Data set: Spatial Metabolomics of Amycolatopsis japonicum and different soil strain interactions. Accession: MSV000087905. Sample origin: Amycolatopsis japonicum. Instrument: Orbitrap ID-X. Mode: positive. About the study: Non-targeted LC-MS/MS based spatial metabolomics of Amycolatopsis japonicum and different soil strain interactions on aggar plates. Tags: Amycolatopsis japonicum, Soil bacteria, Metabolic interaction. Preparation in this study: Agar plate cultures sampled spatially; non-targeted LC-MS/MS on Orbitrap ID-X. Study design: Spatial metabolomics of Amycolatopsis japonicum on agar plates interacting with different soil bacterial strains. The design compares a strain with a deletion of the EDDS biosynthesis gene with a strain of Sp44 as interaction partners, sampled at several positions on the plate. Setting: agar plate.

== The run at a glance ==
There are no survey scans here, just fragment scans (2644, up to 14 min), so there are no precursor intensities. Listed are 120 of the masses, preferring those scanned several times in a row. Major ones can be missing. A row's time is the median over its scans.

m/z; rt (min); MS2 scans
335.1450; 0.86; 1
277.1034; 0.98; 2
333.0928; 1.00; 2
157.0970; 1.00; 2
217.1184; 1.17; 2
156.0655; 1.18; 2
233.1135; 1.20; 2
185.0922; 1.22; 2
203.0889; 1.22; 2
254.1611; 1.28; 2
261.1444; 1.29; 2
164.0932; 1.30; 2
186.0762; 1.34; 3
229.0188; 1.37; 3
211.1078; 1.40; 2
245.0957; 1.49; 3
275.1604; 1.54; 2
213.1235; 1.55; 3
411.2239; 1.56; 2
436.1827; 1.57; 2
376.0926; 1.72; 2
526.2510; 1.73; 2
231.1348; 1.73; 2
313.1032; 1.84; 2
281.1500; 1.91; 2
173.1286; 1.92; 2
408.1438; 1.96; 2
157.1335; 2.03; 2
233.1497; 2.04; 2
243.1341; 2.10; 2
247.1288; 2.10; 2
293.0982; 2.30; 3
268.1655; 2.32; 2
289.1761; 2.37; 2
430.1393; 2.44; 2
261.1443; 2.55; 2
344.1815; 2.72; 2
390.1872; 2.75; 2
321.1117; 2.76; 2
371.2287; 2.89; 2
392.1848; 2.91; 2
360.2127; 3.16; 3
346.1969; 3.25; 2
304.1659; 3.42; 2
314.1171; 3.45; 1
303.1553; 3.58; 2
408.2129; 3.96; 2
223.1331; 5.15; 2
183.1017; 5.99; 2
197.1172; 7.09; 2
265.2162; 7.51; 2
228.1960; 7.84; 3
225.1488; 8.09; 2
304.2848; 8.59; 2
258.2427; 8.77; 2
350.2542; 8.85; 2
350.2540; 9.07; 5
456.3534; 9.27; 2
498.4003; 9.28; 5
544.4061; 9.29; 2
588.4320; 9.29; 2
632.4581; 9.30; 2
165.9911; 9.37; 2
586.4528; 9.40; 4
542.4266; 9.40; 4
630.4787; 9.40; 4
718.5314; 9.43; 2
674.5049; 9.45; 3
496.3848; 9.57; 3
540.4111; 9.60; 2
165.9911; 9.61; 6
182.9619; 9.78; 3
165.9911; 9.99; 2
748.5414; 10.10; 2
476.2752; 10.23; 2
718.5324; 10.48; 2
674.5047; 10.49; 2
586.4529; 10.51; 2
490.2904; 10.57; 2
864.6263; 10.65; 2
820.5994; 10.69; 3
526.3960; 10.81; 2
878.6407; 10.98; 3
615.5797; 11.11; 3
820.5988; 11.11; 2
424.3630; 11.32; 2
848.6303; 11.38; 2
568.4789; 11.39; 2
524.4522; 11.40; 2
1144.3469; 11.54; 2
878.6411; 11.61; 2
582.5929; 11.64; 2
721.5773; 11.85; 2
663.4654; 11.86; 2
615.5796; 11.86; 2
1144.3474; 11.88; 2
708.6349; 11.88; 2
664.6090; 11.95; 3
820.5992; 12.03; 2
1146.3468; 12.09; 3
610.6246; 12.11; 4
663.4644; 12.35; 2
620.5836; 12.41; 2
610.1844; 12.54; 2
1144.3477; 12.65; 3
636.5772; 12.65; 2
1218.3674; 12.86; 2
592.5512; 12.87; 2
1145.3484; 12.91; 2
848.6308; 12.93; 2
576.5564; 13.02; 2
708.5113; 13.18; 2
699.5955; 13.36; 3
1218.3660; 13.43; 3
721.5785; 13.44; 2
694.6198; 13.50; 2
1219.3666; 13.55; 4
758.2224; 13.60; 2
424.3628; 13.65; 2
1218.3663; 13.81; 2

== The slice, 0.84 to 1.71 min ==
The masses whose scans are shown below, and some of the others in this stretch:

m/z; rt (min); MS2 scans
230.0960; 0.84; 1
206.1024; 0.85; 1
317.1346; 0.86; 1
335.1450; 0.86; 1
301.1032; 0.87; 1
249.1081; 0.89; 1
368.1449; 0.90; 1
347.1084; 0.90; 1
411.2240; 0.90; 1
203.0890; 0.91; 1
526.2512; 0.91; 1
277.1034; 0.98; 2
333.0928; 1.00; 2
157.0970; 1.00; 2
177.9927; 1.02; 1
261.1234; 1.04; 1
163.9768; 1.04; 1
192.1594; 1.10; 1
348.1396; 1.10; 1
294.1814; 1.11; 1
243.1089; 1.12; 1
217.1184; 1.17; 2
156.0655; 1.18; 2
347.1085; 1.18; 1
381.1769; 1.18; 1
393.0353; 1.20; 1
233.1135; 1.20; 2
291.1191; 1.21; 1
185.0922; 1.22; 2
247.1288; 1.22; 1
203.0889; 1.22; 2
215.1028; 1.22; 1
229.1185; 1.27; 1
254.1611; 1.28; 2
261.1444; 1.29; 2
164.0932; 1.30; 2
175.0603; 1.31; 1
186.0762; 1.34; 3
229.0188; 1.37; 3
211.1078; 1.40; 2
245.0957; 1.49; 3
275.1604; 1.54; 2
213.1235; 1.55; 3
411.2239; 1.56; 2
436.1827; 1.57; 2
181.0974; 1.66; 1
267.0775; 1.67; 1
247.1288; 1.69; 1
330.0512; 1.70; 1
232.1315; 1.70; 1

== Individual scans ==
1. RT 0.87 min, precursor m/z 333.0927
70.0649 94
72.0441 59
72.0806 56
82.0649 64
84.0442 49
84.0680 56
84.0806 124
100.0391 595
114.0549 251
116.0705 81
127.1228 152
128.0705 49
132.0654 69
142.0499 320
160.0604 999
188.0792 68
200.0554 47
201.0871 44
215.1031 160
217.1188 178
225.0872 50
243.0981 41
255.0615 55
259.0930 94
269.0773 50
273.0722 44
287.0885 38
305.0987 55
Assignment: C12H17N2O9+; most likely C12H16N2O9 as [M+H]+. No structure assigned. (p = 0.78).
Peak assignments: m/z 70.0649 C4H8N+ | m/z 72.0441 C3H6NO+ | m/z 72.0806 C4H10N+ | m/z 82.0649 C5H8N+ | m/z 84.0442 C4H6NO+ | m/z 84.0806 C5H10N+ | m/z 100.0391 C4H6NO2+ | m/z 114.0549 C5H8NO2+ | m/z 116.0705 C5H10NO2+ | m/z 128.0705 C6H10NO2+ | m/z 132.0654 C5H10NO3+ | m/z 142.0499 C6H8NO3+ | m/z 160.0604 C6H10NO4+ | m/z 200.0554 C8H10NO5+ | m/z 201.0871 C8H13N2O4+ | m/z 215.1031 C9H15N2O4+ | m/z 217.1188 C9H17N2O4+ | m/z 225.0872 C10H13N2O4+ | m/z 243.0981 C10H15N2O5+ loss of C2H2O4 | m/z 255.0615 C10H11N2O6+ loss of C2H6O3 | m/z 259.0930 C10H15N2O6+ loss of C2H2O3 | m/z 269.0773 C11H13N2O6+ loss of CH2O2 + H2O | m/z 273.0722 C10H13N2O7+ loss of C2H4O2
Candidates for C12H16N2O9 [M+H]+, with the chance of each: O=C(O)CC(C(=O)O)N1CCN(C(CC(=O)O)C(=O)O)C(=O)C1 (in silico) 0.20 | something else 0.80

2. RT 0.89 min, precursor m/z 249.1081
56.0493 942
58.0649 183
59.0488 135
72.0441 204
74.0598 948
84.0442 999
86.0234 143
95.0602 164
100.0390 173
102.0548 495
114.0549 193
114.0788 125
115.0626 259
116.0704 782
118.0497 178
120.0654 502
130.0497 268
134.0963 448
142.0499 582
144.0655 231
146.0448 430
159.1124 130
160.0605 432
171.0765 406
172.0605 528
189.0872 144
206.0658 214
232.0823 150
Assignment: C9H17N2O6+; most likely C9H16N2O6 as [M+H]+. No structure assigned. (p = 0.94). Class: Carboxylic acids and derivatives.
Peak assignments: m/z 56.0493 C3H6N+ | m/z 58.0649 C3H8N+ | m/z 59.0488 C3H7O+ | m/z 72.0441 C3H6NO+ | m/z 74.0598 C3H8NO+ | m/z 84.0442 C4H6NO+ | m/z 86.0234 C3H4NO2+ | m/z 95.0602 C5H7N2+ | m/z 100.0390 C4H6NO2+ | m/z 102.0548 C4H8NO2+ | m/z 114.0549 C5H8NO2+ | m/z 116.0704 C5H10NO2+ | m/z 118.0497 C4H8NO3+ | m/z 120.0654 C4H10NO3+ | m/z 130.0497 C5H8NO3+ | m/z 142.0499 C6H8NO3+ | m/z 144.0655 C6H10NO3+ | m/z 146.0448 C5H8NO4+ | m/z 159.1124 C7H15N2O2+ loss of C2H2O4 | m/z 160.0605 C6H10NO4+ loss of C3H7NO2 | m/z 171.0765 C7H11N2O3+ loss of C2H6O3 | m/z 172.0605 C7H10NO4+ loss of C2H7NO2 | m/z 189.0872 C7H13N2O4+ loss of C2H4O2 | m/z 206.0658 C7H12NO6+ loss of C2H5N

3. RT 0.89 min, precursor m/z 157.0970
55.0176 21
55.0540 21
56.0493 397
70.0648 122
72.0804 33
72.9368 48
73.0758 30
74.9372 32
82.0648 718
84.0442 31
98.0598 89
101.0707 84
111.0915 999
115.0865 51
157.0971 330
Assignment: C7H13N2O2+; most likely C7H12N2O2 as [M+H]+. No structure assigned. (p = 0.98).
Peak assignments: m/z 56.0493 C3H6N+ | m/z 70.0648 C4H8N+ loss of C3H5NO2 | m/z 82.0648 C5H8N+ loss of C2H5NO2 | m/z 98.0598 C5H8NO+ loss of C2H5NO | m/z 101.0707 C4H9N2O+ loss of C3H4O | m/z 111.0915 C6H11N2+ loss of CH2O2 | m/z 115.0865 C5H11N2O+ loss of C2H2O | m/z 157.0971 C7H13N2O2+ (precursor)

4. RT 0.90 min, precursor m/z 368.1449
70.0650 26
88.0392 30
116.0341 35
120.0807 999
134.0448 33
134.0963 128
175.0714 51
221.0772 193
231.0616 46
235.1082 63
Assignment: C16H22N3O7+; most likely C16H21N3O7 as [M+H]+. No structure assigned. (p = 0.99). Class: Carboxylic acids and derivatives.
Peak assignments: m/z 120.0807 C8H10N+ | m/z 134.0963 C9H12N+ | m/z 175.0714 C6H11N2O4+ | m/z 221.0772 C7H13N2O6+ | m/z 231.0616 C8H11N2O6+ | m/z 235.1082 C12H15N2O3+
Candidates for C16H21N3O7 [M+H]+, with the chance of each: Phe-Ser-Asp, NC(Cc1ccccc1)C(=O)NC(CO)C(=O)NC(CC(=O)O)C(=O)O 0.06 | NC(Cc1ccccc1)C(=O)NC(CNC(CC(=O)O)C(=O)O)C(=O)O (in silico) 0.05 | something else 0.89

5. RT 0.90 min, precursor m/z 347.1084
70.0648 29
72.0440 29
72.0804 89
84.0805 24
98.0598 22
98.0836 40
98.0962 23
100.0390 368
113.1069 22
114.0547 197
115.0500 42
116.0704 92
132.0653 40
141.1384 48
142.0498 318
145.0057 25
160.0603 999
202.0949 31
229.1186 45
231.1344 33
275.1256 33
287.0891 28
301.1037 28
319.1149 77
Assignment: Tentative composition C13H19N2O9+. (p = 0.56).
Peak assignments: m/z 72.0804 C4H10N+ | m/z 100.0390 C4H6NO2+ | m/z 114.0547 C5H8NO2+ | m/z 115.0500 C4H7N2O2+ | m/z 116.0704 C5H10NO2+ | m/z 132.0653 C5H10NO3+ | m/z 142.0498 C6H8NO3+ | m/z 160.0603 C6H10NO4+ | m/z 229.1186 C10H17N2O4+

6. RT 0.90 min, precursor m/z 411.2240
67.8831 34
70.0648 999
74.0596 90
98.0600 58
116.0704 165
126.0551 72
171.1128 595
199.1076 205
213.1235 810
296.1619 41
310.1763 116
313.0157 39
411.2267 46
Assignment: C19H31N4O6+; most likely C19H30N4O6 as [M+H]+. No structure assigned. (p = 1.00). Class: Polypeptides.
Peak assignments: m/z 70.0648 C4H8N+ | m/z 74.0596 C3H8NO+ | m/z 98.0600 C5H8NO+ | m/z 116.0704 C5H10NO2+ | m/z 126.0551 C6H8NO2+ | m/z 171.1128 C8H15N2O2+ | m/z 199.1076 C9H15N2O3+ | m/z 213.1235 C10H17N2O3+ | m/z 310.1763 C15H24N3O4+ | m/z 411.2267 C19H31N4O6+ (precursor)
Candidates for C19H30N4O6 [M+H]+, with the chance of each: CC(O)C(N)C(=O)N1CCCC1C(=O)N1CCCC1C(=O)N1CCCC1C(=O)O (in silico) 0.22 | something else 0.78

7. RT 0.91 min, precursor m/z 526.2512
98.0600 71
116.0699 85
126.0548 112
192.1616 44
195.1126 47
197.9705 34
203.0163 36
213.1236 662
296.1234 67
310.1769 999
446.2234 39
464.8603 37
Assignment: C23H36N5O9+; most likely C23H35N5O9 as [M+H]+. No structure assigned. (p = 1.00).
Peak assignments: m/z 98.0600 C5H8NO+ | m/z 116.0699 C5H10NO2+ | m/z 126.0548 C6H8NO2+ | m/z 195.1126 C10H15N2O2+ | m/z 213.1236 C10H17N2O3+ | m/z 296.1234 C13H18N3O5+ | m/z 310.1769 C17H26O5+•
Candidates for C23H35N5O9 [M+H]+, with the chance of each: CC(O)C(NC(=O)C(N)CC(=O)O)C(=O)N1CCCC1C(=O)N1CCCC1C(=O)N1CCCC1C(=O)O (in silico) 0.07 | NC(CCC(=O)O)C(=O)NC(CO)C(=O)N1CCCC1C(=O)N1CCCC1C(=O)N1CCCC1C(=O)O 0.03 | NC(CO)C(=O)NC(CCC(=O)O)C(=O)N1CCCC1C(=O)N1CCCC1C(=O)N1CCCC1C(=O)O (in silico) 0.03 | something else 0.87

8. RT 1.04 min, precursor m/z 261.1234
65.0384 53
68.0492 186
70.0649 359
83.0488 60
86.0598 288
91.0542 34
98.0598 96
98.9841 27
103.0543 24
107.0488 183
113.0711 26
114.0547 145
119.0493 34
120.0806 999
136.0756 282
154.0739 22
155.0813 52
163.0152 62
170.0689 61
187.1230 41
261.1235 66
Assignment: C14H17N2O3+; most likely C14H16N2O3 as [M+H]+. No structure assigned. (p = 0.93). Class: Carboxylic acids and derivatives.
Peak assignments: m/z 65.0384 C5H5+ | m/z 68.0492 C4H6N+ | m/z 70.0649 C4H8N+ | m/z 83.0488 C5H7O+ | m/z 86.0598 C4H8NO+ | m/z 98.0598 C5H8NO+ | m/z 107.0488 C7H7O+ | m/z 114.0547 C5H8NO2+ | m/z 120.0806 C8H10N+ | m/z 136.0756 C8H10NO+ | m/z 155.0813 C7H11N2O2+ | m/z 187.1230 C12H15N2+ loss of C2H2O3 | m/z 261.1235 C14H17N2O3+ (precursor)

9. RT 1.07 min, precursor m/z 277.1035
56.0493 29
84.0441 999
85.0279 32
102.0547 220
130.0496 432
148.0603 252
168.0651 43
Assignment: Neutral formula C10H16N2O7 ([M+H]+); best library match .gamma.-Glutamyl-L-glutamic Acid, SMILES NC(CCC(=O)NC(CCC(=O)O)C(=O)O)C(=O)O. (Carboxylic acids and derivatives).
Peak assignments: m/z 56.0493 C3H6N+ | m/z 84.0441 C4H6NO+ | m/z 85.0279 C4H5O2+ | m/z 102.0547 C4H8NO2+ (piece *CCC(N)C(=O)O) | m/z 130.0496 C5H8NO3+ (piece *C(=O)CCC(N)C(=O)O) | m/z 148.0603 C5H10NO4+ (piece *NC(CCC(=O)O)C(=O)O) | m/z 168.0651 C8H10NO3+

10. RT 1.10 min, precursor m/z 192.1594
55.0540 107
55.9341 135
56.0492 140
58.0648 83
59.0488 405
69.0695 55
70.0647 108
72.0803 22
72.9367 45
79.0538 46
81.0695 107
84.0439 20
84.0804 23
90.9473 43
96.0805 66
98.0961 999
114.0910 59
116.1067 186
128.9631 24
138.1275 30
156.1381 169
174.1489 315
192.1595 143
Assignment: Triisopropanolamine, C9H21NO3, [M+H]+, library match (level 2). SMILES CC(O)CN(CC(C)O)CC(C)O No standard was run, so an isomer is possible.
Peak assignments: m/z 55.0540 C4H7+ | m/z 56.0492 C3H6N+ | m/z 58.0648 C3H8N+ | m/z 59.0488 C3H7O+ | m/z 69.0695 C5H9+ | m/z 70.0647 C4H8N+ | m/z 79.0538 C6H7+ | m/z 81.0695 C6H9+ | m/z 96.0805 C6H10N+ | m/z 98.0961 C6H12N+ | m/z 114.0910 C6H12NO+ | m/z 116.1067 C6H14NO+ loss of C3H8O2 | m/z 138.1275 C9H16N+ loss of 3 H2O | m/z 156.1381 C9H18NO+ loss of 2 H2O | m/z 174.1489 C9H20NO2+ loss of H2O | m/z 192.1595 C9H22NO3+ (precursor)

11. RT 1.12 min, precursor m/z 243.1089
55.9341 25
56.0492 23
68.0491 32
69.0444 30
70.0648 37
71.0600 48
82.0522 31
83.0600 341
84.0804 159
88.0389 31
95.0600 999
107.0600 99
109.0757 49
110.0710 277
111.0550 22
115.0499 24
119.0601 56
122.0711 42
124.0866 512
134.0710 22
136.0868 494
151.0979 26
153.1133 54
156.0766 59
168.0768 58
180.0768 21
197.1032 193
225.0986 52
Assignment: The ion is C9H15N4O4+. (p = 1.00). Class: Carboxylic acids and derivatives.
Peak assignments: m/z 71.0600 C3H7N2+ | m/z 83.0600 C4H7N2+ | m/z 84.0804 C5H10N+ | m/z 95.0600 C5H7N2+ | m/z 107.0600 C6H7N2+ | m/z 109.0757 C6H9N2+ | m/z 110.0710 C5H8N3+ | m/z 119.0601 C7H7N2+ | m/z 122.0711 C6H8N3+ | m/z 124.0866 C6H10N3+ | m/z 136.0868 C7H10N3+ | m/z 153.1133 C7H13N4+ loss of C2H2O4 | m/z 156.0766 C6H10N3O2+ loss of C3H5NO2 | m/z 168.0768 C7H10N3O2+ loss of C2H5NO2 | m/z 197.1032 C8H13N4O2+ loss of CH2O2 | m/z 225.0986 C9H13N4O3+ loss of H2O

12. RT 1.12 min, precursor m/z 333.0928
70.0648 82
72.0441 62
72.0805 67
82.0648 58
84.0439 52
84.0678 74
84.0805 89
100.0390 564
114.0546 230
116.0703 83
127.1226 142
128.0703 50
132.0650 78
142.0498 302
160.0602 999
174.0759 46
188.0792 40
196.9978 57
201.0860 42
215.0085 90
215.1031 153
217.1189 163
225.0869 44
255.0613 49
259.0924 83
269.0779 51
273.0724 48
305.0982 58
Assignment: C12H17N2O9+; most likely C12H16N2O9 as [M+H]+. No structure assigned. (p = 0.78).
Peak assignments: m/z 70.0648 C4H8N+ | m/z 72.0441 C3H6NO+ | m/z 72.0805 C4H10N+ | m/z 82.0648 C5H8N+ | m/z 84.0439 C4H6NO+ | m/z 84.0805 C5H10N+ | m/z 100.0390 C4H6NO2+ | m/z 114.0546 C5H8NO2+ | m/z 116.0703 C5H10NO2+ | m/z 128.0703 C6H10NO2+ | m/z 132.0650 C5H10NO3+ | m/z 142.0498 C6H8NO3+ | m/z 160.0602 C6H10NO4+ | m/z 174.0759 C7H12NO4+ | m/z 201.0860 C8H13N2O4+ | m/z 215.1031 C9H15N2O4+ | m/z 217.1189 C9H17N2O4+ | m/z 225.0869 C10H13N2O4+ | m/z 255.0613 C10H11N2O6+ loss of C2H6O3 | m/z 259.0924 C10H15N2O6+ loss of C2H2O3 | m/z 305.0982 C11H17N2O8+ loss of CO
Candidates for C12H16N2O9 [M+H]+, with the chance of each: O=C(O)CC(C(=O)O)N1CCN(C(CC(=O)O)C(=O)O)C(=O)C1 (in silico) 0.20 | something else 0.80

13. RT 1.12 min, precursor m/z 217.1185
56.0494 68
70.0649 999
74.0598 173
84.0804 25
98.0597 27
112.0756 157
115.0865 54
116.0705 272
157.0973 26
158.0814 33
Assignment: The ion is C9H17N2O4+. (p = 1.00). Class: Carboxylic acids and derivatives.
Peak assignments: m/z 56.0494 C3H6N+ | m/z 70.0649 C4H8N+ | m/z 74.0598 C3H8NO+ | m/z 112.0756 C6H10NO+ | m/z 115.0865 C5H11N2O+ | m/z 116.0705 C5H10NO2+

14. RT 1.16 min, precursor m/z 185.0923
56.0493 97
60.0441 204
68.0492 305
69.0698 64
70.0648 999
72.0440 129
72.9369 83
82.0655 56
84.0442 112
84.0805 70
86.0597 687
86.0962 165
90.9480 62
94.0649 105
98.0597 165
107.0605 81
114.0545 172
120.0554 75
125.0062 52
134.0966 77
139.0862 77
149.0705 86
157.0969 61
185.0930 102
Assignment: The ion is C8H13N2O3+. (p = 1.00).
Peak assignments: m/z 56.0493 C3H6N+ | m/z 60.0441 C2H6NO+ | m/z 68.0492 C4H6N+ | m/z 69.0698 C5H9+ | m/z 70.0648 C4H8N+ | m/z 72.0440 C3H6NO+ | m/z 82.0655 C5H8N+ | m/z 84.0442 C4H6NO+ | m/z 84.0805 C5H10N+ | m/z 86.0597 C4H8NO+ loss of C4H5NO2 | m/z 86.0962 C5H12N+ loss of C3HNO3 | m/z 94.0649 C6H8N+ loss of C2H5NO3 | m/z 98.0597 C5H8NO+ loss of C3H5NO2 | m/z 107.0605 C6H7N2+ loss of C2H6O3 | m/z 114.0545 C5H8NO2+ loss of C3H5NO | m/z 139.0862 C7H11N2O+ loss of CH2O2 | m/z 149.0705 C8H9N2O+ loss of 2 H2O | m/z 157.0969 C7H13N2O2+ loss of CO | m/z 185.0930 C8H13N2O3+ (precursor)

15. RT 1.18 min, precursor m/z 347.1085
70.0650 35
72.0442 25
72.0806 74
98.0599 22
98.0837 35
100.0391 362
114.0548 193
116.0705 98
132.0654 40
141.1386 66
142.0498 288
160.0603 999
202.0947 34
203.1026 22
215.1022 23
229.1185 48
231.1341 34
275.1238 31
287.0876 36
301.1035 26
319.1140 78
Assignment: Tentative composition C13H19N2O9+. (p = 0.56).
Peak assignments: m/z 72.0806 C4H10N+ | m/z 100.0391 C4H6NO2+ | m/z 114.0548 C5H8NO2+ | m/z 116.0705 C5H10NO2+ | m/z 142.0498 C6H8NO3+ | m/z 160.0603 C6H10NO4+ | m/z 229.1185 C10H17N2O4+ | m/z 319.1140 C12H19N2O8+ loss of CO

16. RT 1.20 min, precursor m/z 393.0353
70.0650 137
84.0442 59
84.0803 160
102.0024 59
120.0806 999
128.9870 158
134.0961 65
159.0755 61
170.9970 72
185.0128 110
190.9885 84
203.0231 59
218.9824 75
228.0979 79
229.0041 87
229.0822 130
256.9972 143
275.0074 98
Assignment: Reads as metal adduct ion. (p = 0.58)

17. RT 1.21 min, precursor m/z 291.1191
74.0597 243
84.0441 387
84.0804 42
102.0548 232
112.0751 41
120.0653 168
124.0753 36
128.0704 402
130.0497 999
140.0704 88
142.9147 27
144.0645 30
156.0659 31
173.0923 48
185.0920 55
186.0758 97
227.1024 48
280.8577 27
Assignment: C11H19N2O7+; most likely C11H18N2O7 as [M+H]+. No structure assigned. (p = 1.00). Class: Carboxylic acids and derivatives.
Peak assignments: m/z 74.0597 C3H8NO+ | m/z 84.0441 C4H6NO+ | m/z 84.0804 C5H10N+ | m/z 102.0548 C4H8NO2+ | m/z 112.0751 C6H10NO+ | m/z 120.0653 C4H10NO3+ | m/z 128.0704 C6H10NO2+ | m/z 130.0497 C5H8NO3+ | m/z 140.0704 C7H10NO2+ | m/z 173.0923 C7H13N2O3+ | m/z 185.0920 C8H13N2O3+ | m/z 186.0758 C8H12NO4+ | m/z 227.1024 C10H15N2O4+ loss of CH2O2 + H2O
Candidates for C11H18N2O7 [M+H]+, with the chance of each: CC(=O)NC(CCC(=O)NC(C(=O)O)C(C)O)C(=O)O (in silico) 0.13 | something else 0.87

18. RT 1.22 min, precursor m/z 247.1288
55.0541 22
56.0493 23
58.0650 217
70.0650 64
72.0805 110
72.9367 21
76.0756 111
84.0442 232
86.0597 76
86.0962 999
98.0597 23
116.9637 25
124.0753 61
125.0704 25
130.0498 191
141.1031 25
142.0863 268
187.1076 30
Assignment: C10H19N2O5+; most likely C10H18N2O5 as [M+H]+. No structure assigned. (p = 0.97). Class: Carboxylic acids and derivatives.
Peak assignments: m/z 58.0650 C3H8N+ | m/z 70.0650 C4H8N+ | m/z 72.0805 C4H10N+ | m/z 76.0756 C3H10NO+ | m/z 84.0442 C4H6NO+ | m/z 86.0597 C4H8NO+ | m/z 86.0962 C5H12N+ | m/z 124.0753 C7H10NO+ | m/z 130.0498 C5H8NO3+ | m/z 142.0863 C7H12NO2+
Candidates for C10H18N2O5 [M+H]+, with the chance of each: CC(=O)NC(CCC(=O)NC(C)CO)C(=O)O (in silico) 0.11 | something else 0.89

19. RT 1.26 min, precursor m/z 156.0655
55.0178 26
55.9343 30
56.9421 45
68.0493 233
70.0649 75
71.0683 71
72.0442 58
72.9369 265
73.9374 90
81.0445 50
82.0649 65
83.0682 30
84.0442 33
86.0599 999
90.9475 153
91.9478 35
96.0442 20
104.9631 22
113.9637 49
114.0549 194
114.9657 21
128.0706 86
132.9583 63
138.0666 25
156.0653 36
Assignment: The ion is C7H10NO3+. (p = 1.00).
Peak assignments: m/z 68.0493 C4H6N+ loss of C3H4O3 | m/z 70.0649 C4H8N+ loss of C3H2O3 | m/z 72.0442 C3H6NO+ loss of C4H4O2 | m/z 82.0649 C5H8N+ loss of C2H2O3 | m/z 86.0599 C4H8NO+ loss of C3H2O2 | m/z 114.0549 C5H8NO2+ loss of C2H2O | m/z 128.0706 C6H10NO2+ loss of CO | m/z 156.0653 C7H10NO3+ (precursor)

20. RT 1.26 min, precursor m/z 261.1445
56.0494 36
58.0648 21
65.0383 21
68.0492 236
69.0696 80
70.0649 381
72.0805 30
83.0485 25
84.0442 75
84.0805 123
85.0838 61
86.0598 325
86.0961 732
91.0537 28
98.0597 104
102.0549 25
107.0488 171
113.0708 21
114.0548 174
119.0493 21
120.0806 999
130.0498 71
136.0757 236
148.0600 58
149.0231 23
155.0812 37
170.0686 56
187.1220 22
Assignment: C11H21N2O5+; most likely C11H20N2O5 as [M+H]+. No structure assigned. (p = 0.95). Class: Carboxylic acids and derivatives.
Peak assignments: m/z 68.0492 C4H6N+ | m/z 69.0696 C5H9+ | m/z 70.0649 C4H8N+ | m/z 84.0442 C4H6NO+ | m/z 84.0805 C5H10N+ | m/z 86.0598 C4H8NO+ | m/z 86.0961 C5H12N+ | m/z 98.0597 C5H8NO+ | m/z 107.0488 C7H7O+ | m/z 114.0548 C5H8NO2+ | m/z 120.0806 C8H10N+ | m/z 130.0498 C5H8NO3+ | m/z 136.0757 C8H10NO+ | m/z 148.0600 C5H10NO4+
Candidates for C11H20N2O5 [M+H]+, with the chance of each: Glu-Leu, CC(C)CC(NC(=O)C(N)CCC(=O)O)C(=O)O 0.28 | glutamylisoleucine, CCC(C)C(NC(=O)C(N)CCC(=O)O)C(=O)O 0.06 | something else 0.66

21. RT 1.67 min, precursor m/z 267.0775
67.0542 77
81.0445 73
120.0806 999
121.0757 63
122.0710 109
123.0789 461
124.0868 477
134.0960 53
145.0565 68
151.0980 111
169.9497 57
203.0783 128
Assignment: Tentatively Cyclo(L-Pro-OMet), C[S+]([O-])CCC1NC(=O)C2CCCN2C1=O or a related isomer (C10H16N2O3S, [M+Na]+). (p = 0.51). Class: Carboxylic acids and derivatives. Another ion of the same compound would help confirm this.
Peak assignments: m/z 67.0542 C5H7+ | m/z 81.0445 C4H5N2+ | m/z 120.0806 C8H10N+ | m/z 121.0757 C7H9N2+ | m/z 134.0960 C9H12N+ | m/z 151.0980 C9H13NO+• | m/z 203.0783 C9H12N2NaO2+ loss of CH4OS

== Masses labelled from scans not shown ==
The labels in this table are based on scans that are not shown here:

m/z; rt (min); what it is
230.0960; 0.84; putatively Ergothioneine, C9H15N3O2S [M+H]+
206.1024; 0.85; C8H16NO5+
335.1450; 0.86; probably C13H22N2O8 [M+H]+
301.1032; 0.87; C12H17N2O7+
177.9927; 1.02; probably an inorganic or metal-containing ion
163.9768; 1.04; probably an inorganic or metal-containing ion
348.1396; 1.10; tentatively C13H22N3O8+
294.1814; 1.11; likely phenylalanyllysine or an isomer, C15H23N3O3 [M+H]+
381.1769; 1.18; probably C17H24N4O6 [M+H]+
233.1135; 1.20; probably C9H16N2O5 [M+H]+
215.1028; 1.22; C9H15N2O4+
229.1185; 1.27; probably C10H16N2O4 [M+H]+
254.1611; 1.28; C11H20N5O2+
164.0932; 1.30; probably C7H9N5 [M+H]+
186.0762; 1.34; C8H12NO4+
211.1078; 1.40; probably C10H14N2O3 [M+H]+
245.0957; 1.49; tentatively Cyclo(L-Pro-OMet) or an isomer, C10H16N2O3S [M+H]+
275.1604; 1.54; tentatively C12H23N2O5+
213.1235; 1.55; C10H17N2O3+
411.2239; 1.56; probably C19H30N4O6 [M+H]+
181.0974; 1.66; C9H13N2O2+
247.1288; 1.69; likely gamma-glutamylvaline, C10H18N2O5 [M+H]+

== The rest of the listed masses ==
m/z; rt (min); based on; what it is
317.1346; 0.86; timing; probably [M+H-H2O]+ of the molecule that gives 335.1450 (C13H22N2O8)
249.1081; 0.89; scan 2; probably C9H16N2O6 [M+H]+
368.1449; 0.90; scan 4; probably C16H21N3O7 [M+H]+
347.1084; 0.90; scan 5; tentatively C13H19N2O9+
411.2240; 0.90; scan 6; probably C19H30N4O6 [M+H]+
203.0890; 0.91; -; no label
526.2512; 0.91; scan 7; probably C23H35N5O9 [M+H]+
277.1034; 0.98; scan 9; putatively .gamma.-Glutamyl-L-glutamic Acid, C10H16N2O7 [M+H]+
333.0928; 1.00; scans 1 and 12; probably C12H16N2O9 [M+H]+
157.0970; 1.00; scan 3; probably C7H12N2O2 [M+H]+
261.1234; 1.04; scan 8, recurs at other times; probably C14H16N2O3 [M+H]+ (perhaps background, or a peak's tail)
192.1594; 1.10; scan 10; putatively Triisopropanolamine, C9H21NO3 [M+H]+, usually a lab contaminant
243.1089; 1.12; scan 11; C9H15N4O4+
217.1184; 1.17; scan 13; C9H17N2O4+
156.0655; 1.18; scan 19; C7H10NO3+
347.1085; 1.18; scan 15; tentatively C13H19N2O9+
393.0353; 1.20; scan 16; probably a metal adduct ion
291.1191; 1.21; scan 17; probably C11H18N2O7 [M+H]+
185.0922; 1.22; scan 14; C8H13N2O3+
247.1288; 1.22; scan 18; probably C10H18N2O5 [M+H]+
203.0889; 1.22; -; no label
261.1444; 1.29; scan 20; probably C11H20N2O5 [M+H]+
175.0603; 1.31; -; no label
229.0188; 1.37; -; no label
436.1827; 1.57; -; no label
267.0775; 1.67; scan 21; tentatively Cyclo(L-Pro-OMet) or an isomer, C10H16N2O3S [M+Na]+
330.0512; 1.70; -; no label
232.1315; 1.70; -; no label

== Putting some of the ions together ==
- At 0.86 min, 2 masses probably come from one molecule, C13H22N2O8: 335.1450 [M+H]+ and 317.1346 [M+H-H2O]+.